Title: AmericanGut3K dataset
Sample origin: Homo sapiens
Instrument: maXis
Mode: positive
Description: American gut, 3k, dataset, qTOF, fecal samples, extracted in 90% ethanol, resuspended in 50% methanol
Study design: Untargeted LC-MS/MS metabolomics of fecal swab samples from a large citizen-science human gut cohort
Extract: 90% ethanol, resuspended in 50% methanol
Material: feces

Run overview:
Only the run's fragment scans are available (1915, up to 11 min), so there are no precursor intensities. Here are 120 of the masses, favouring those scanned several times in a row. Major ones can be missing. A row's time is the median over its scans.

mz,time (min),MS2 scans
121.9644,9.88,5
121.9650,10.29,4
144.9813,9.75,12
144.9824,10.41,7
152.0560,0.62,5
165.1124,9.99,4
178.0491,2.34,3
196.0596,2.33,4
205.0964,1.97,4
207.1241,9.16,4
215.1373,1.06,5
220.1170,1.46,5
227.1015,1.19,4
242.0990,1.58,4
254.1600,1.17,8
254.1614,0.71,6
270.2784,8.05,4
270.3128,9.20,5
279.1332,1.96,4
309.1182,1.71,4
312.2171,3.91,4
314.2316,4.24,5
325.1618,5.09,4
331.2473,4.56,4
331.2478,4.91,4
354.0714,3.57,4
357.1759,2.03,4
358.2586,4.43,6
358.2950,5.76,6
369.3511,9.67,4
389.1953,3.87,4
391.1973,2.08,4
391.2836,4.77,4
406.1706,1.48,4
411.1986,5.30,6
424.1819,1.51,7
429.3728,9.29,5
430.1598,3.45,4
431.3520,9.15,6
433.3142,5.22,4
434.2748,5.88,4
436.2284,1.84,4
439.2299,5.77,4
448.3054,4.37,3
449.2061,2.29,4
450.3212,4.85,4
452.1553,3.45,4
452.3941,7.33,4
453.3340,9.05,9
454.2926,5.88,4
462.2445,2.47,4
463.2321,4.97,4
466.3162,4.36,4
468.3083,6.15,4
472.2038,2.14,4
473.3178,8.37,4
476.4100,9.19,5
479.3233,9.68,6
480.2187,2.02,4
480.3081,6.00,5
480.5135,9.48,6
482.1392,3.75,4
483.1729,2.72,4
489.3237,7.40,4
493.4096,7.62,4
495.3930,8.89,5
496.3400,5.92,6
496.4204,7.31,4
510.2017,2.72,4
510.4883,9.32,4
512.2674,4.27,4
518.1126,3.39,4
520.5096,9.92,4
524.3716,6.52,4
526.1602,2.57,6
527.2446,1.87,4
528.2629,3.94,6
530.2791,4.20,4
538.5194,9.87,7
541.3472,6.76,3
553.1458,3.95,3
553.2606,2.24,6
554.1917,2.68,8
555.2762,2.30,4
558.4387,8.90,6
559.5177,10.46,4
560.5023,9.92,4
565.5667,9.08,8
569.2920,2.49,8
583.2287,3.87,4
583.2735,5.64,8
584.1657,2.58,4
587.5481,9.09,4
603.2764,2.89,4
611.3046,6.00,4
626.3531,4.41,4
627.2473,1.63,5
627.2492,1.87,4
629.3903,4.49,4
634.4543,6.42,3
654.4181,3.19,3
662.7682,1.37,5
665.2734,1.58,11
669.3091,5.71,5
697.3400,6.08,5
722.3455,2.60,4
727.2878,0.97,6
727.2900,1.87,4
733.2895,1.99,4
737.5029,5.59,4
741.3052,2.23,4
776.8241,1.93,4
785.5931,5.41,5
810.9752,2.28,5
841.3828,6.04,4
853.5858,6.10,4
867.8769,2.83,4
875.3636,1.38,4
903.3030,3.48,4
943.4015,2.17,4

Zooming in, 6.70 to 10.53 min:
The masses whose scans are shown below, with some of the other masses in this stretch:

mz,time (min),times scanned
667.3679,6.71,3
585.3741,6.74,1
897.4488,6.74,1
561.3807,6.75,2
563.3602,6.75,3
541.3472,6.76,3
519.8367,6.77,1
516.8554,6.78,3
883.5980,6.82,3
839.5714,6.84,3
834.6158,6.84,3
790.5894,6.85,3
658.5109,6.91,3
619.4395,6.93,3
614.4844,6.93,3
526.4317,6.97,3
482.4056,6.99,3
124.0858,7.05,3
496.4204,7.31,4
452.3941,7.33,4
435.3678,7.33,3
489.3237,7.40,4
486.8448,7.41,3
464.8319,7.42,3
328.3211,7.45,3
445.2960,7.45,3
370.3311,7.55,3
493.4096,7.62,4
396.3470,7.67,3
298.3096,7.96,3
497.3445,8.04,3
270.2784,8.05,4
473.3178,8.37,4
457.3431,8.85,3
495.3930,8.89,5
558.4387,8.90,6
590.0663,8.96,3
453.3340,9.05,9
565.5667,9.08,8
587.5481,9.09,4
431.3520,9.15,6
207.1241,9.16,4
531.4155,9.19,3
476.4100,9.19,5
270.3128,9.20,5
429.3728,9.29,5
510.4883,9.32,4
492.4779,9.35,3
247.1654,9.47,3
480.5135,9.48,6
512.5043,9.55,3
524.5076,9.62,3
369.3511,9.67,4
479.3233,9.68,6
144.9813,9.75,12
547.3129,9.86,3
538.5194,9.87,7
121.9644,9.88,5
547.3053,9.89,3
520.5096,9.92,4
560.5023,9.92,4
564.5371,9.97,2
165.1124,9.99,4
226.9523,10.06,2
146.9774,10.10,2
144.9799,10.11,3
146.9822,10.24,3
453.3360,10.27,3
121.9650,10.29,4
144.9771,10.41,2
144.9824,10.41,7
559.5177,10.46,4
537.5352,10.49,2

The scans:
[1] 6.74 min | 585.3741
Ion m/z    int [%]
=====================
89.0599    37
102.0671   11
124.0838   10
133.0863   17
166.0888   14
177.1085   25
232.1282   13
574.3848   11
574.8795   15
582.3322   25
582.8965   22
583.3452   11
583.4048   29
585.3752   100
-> By mass alone: 89.0599 C4H9O2+. Possible markers: 89.0599 (polyethylene glycol unit). No formula scored well. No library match.

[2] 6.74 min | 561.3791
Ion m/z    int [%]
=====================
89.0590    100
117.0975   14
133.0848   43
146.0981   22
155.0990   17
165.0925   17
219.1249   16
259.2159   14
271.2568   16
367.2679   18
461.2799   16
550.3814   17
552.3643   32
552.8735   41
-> By mass alone: 89.0590 C4H9O2+. Possible markers: 89.0590 (polyethylene glycol unit). No formula scored well. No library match.

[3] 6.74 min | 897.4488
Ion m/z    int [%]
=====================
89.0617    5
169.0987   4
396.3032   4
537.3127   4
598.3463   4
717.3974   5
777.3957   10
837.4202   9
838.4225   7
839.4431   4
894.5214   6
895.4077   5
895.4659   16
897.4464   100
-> Ion formula probably C43H70NaO18+. A better scan would help confirm this. (p = 0.79).
Assigned peaks: m/z 537.3127 C31H46NaO6+ | m/z 598.3463 C33H51NaO8+• | m/z 897.4464 precursor

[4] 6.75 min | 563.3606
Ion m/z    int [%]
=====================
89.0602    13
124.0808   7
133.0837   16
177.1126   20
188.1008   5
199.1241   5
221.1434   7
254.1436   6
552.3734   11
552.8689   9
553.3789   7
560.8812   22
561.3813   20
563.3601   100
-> By mass alone: 89.0602 C4H9O2+. Possible markers: 89.0602 (polyethylene glycol unit). No formula scored well. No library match.

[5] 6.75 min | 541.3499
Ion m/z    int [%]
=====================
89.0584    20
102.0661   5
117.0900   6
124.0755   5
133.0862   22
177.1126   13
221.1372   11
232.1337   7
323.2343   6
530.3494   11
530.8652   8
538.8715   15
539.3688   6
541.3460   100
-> By mass alone: 124.0755 C7H10NO+, 89.0584 C4H9O2+. Possible markers: 89.0584 (polyethylene glycol unit). No formula scored well. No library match.

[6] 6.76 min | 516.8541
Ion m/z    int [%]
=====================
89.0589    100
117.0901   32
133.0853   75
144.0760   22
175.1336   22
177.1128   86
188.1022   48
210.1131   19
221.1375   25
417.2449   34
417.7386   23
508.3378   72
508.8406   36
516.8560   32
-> By mass alone: 89.0589 C4H9O2+. Possible markers: 89.0589 (polyethylene glycol unit). No formula scored well. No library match.

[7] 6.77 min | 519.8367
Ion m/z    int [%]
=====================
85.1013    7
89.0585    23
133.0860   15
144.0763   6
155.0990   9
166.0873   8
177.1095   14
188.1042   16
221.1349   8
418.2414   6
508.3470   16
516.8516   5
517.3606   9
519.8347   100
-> By mass alone: 89.0585 C4H9O2+, 85.1013 C6H13+. Possible markers: 89.0585 (polyethylene glycol unit). No formula scored well. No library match.

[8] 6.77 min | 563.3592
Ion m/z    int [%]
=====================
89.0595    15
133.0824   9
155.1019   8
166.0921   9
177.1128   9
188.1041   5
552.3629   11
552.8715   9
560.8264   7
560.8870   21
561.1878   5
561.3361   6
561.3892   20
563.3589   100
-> By mass alone: 89.0595 C4H9O2+. Possible markers: 89.0595 (polyethylene glycol unit). No formula scored well. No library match.

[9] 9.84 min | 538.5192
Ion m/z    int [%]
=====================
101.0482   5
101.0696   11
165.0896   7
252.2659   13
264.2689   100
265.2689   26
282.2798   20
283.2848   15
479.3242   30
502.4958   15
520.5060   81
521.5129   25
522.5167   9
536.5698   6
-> Fragments are those of a ceramide. Mass fits Cer 18:1;O2/16:0, C34H67NO3, as [M+H]+.
Assigned peaks: m/z 165.0896 C10H13O2+ | m/z 252.2659 C17H34N+ | m/z 502.4958 C34H64NO+ (loss of 2 H2O) | m/z 520.5060 C34H66NO2+ (loss of H2O)

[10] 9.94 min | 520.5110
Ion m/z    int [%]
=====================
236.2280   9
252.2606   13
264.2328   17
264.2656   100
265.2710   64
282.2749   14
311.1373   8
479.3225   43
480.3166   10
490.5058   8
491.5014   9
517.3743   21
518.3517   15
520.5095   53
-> Comes out with scan 9, and together they fit one molecule, C34H67NO3, as [M+H]+ there and [M+H-H2O]+ here. That would make the ion C34H66NO2+.

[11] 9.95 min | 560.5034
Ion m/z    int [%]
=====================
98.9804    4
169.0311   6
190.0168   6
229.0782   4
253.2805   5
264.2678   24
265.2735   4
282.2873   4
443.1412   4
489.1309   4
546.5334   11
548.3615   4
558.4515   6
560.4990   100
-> Comes out with scan 9, and together they fit one molecule, C34H67NO3, as [M+H]+ there and [M+Na]+ here. That would make the ion C34H67NNaO3+.

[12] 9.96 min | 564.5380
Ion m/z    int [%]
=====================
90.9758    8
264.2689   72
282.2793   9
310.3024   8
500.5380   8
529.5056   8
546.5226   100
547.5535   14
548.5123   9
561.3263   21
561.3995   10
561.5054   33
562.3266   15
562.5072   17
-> A weak lead: Cer 36:2;O2, C36H69NO3, [M+H]+.

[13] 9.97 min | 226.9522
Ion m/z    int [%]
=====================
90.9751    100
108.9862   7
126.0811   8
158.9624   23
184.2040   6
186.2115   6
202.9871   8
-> Reads as salt cluster ion. (p = 0.80)

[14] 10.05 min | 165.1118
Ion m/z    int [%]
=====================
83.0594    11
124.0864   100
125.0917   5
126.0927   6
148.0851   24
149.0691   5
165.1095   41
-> Precursor loses NH3 to 148.0851. By mass alone: 83.0594 C4H7N2+. No formula scored well. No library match.

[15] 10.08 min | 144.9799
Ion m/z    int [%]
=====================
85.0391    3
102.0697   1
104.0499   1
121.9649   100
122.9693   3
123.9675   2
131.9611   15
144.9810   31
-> Reads as inorganic or metal-containing ion. A better scan would help confirm this. (p = 0.69)

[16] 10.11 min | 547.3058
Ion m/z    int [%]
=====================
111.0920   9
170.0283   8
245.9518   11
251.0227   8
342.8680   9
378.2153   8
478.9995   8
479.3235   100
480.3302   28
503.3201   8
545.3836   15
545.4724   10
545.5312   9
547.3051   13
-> By mass alone: 111.0920 C6H11N2+. No formula scored well. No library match.

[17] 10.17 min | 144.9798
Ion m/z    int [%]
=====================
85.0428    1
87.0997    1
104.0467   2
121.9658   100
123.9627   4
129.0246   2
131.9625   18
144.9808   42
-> Reads as inorganic or metal-containing ion. A better scan would help confirm this. (p = 0.63)

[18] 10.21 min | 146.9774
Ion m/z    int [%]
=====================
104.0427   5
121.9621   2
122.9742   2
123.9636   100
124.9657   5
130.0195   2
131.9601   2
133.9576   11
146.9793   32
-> Reads as inorganic or metal-containing ion. (p = 0.80)

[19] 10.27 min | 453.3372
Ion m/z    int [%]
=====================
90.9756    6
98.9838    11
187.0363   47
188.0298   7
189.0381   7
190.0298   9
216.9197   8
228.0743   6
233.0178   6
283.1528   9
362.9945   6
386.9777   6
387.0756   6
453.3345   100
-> Ion formula probably C30H45O3+.

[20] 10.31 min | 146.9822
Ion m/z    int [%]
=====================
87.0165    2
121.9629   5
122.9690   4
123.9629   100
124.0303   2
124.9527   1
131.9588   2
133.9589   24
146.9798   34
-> Reads as inorganic or metal-containing ion. (p = 0.80)

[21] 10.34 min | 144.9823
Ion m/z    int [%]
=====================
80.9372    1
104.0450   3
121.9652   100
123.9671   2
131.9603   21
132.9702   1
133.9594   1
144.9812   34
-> Reads as inorganic or metal-containing ion. (p = 0.80)

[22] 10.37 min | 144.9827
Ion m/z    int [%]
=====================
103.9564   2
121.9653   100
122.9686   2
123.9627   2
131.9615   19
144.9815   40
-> Ion formula probably C2H7ClO3P+. A better scan would help confirm this. Much of the strong signal is not assigned to this ion.

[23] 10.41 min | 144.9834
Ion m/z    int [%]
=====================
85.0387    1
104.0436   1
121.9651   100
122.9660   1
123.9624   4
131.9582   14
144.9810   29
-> Ion formula probably C5H2N2NaS+. A better scan would help confirm this. Much of the strong signal is not assigned to this ion.

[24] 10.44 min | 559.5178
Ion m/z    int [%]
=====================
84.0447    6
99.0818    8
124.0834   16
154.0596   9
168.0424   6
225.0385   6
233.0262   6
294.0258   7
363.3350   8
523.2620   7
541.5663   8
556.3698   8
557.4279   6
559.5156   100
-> Ion formula probably C34H68N2NaO2+. This ion alone may not settle the call.

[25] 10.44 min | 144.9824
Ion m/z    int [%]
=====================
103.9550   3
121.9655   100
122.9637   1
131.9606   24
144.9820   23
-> Reads as inorganic or metal-containing ion. (p = 0.80)

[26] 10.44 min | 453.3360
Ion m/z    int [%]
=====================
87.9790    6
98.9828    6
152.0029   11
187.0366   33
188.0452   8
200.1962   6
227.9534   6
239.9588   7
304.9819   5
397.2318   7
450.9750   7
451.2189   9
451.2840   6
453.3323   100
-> Ion formula probably C30H45O3+.

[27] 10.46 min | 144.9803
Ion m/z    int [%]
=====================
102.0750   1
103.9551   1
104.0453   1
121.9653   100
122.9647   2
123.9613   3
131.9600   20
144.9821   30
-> Ion formula probably C2H7ClO3P+. A better scan would help confirm this. Much of the strong signal is not assigned to this ion.

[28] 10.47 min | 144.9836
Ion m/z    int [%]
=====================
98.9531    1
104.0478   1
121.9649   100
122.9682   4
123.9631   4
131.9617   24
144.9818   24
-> Ion formula probably C5H2N2NaS+. A better scan would help confirm this. Much of the strong signal is not assigned to this ion.

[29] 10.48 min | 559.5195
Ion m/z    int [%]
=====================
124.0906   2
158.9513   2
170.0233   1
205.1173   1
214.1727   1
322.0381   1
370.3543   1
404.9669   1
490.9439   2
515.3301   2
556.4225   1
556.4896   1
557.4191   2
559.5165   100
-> Ion formula probably C34H68N2NaO2+. This ion alone may not settle the call.

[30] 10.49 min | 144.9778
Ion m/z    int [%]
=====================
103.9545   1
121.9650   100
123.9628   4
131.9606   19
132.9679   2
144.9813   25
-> Reads as inorganic or metal-containing ion. (p = 0.80)

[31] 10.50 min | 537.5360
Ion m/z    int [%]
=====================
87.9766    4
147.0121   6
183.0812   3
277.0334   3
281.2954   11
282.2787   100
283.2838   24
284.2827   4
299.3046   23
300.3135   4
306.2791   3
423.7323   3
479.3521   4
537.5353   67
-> [M+H]+ of C34H68N2O2; a weak lead is N-[2-(hexadecanoylamino)ethyl]hexadecanamide, CCCCCCCCCCCCCCCC(=O)NCCNC(=O)CCCCCCCCCCCCCCC or something close to it. (p = 0.68). Class: Fatty Acyls.
Assigned peaks: m/z 282.2787 C18H36NO+ | m/z 299.3046 C18H39N2O+ | m/z 537.5353 precursor

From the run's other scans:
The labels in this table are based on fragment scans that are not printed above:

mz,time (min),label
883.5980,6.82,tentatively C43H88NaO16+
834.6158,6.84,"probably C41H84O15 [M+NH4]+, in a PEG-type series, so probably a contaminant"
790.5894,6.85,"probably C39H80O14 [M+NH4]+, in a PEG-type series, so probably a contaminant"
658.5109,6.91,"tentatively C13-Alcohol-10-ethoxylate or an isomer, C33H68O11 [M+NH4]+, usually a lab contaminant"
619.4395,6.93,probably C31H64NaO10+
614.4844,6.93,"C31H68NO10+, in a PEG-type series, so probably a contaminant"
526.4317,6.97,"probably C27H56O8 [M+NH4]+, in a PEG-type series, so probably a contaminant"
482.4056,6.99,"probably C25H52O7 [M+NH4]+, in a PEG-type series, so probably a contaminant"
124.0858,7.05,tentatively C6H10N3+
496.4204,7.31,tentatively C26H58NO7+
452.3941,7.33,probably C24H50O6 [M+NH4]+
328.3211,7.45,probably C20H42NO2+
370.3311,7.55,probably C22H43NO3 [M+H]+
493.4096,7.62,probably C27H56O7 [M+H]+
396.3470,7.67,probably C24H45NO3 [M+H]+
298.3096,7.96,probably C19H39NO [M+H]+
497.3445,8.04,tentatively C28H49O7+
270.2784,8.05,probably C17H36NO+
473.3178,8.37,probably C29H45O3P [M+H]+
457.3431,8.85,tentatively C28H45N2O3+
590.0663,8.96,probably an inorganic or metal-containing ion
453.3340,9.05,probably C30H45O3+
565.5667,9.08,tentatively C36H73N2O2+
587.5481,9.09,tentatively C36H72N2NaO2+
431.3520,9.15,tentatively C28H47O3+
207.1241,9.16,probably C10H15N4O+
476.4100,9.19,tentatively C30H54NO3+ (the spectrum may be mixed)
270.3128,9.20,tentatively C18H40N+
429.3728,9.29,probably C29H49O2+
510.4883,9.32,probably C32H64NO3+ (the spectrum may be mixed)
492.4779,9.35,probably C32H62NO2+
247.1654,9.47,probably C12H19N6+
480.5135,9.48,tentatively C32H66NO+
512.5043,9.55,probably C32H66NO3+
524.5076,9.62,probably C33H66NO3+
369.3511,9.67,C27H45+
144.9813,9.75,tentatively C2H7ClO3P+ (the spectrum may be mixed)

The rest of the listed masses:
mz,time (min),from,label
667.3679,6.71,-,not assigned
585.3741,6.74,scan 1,not assigned
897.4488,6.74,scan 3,tentatively C43H70NaO18+
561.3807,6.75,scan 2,not assigned
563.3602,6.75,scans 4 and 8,not assigned
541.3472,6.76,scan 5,not assigned
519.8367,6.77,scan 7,not assigned
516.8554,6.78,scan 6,not assigned
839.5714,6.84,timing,"probably [M+Na]+ of the molecule that gives 834.6158 (C41H84O15), in a PEG-type series, so probably a contaminant"
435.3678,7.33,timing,probably [M+H]+ of the molecule that gives 452.3941 (C24H50O6)
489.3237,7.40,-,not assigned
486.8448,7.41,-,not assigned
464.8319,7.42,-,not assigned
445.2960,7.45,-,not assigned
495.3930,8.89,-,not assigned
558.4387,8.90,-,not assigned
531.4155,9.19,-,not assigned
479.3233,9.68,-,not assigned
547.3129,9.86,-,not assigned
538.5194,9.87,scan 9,"Cer 18:1;O2/16:0, C34H67NO3 [M+H]+"
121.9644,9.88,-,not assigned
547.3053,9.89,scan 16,not assigned
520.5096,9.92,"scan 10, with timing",probably [M+H-H2O]+ of the molecule that gives 538.5194 (Cer 18:1;O2/16:0)
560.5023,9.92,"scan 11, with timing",probably [M+Na]+ of the molecule that gives 538.5194 (Cer 18:1;O2/16:0)
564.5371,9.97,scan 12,"tentatively Cer 36:2;O2, C36H69NO3 [M+H]+"
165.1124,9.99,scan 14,not assigned
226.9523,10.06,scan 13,probably a salt cluster ion
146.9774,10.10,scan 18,probably an inorganic or metal-containing ion
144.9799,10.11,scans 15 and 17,probably an inorganic or metal-containing ion
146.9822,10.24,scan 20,probably an inorganic or metal-containing ion
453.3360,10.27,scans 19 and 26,tentatively C30H45O3+
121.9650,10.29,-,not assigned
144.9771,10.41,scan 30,probably an inorganic or metal-containing ion
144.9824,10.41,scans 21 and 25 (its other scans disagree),probably an inorganic or metal-containing ion
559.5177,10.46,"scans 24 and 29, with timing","probably [M+Na]+ of the molecule that gives 537.5352 (tentatively N-[2-(hexadecanoylamino)ethyl]hexadecanamide or an isomer), usually a lab contaminant"
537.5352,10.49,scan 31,"tentatively N-[2-(hexadecanoylamino)ethyl]hexadecanamide or an isomer, C34H68N2O2 [M+H]+, usually a lab contaminant"

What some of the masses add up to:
- At 6.84 min, 2 masses probably come from one molecule, C41H84O15, in a PEG-type series, so probably a contaminant: 834.6158 [M+NH4]+ and 839.5714 [M+Na]+.
- At 7.33 min, 2 masses probably come from one molecule, C24H50O6: 452.3941 [M+NH4]+ and 435.3678 [M+H]+.
- At 9.87 min, 3 masses probably come from one molecule, Cer 18:1;O2/16:0 (C34H67NO3): 538.5194 [M+H]+, 560.5023 [M+Na]+ and 520.5096 [M+H-H2O]+.
- At 10.49 min, 2 masses probably come from one molecule, tentatively N-[2-(hexadecanoylamino)ethyl]hexadecanamide or an isomer (C34H68N2O2), usually a lab contaminant: 537.5352 [M+H]+ and 559.5177 [M+Na]+.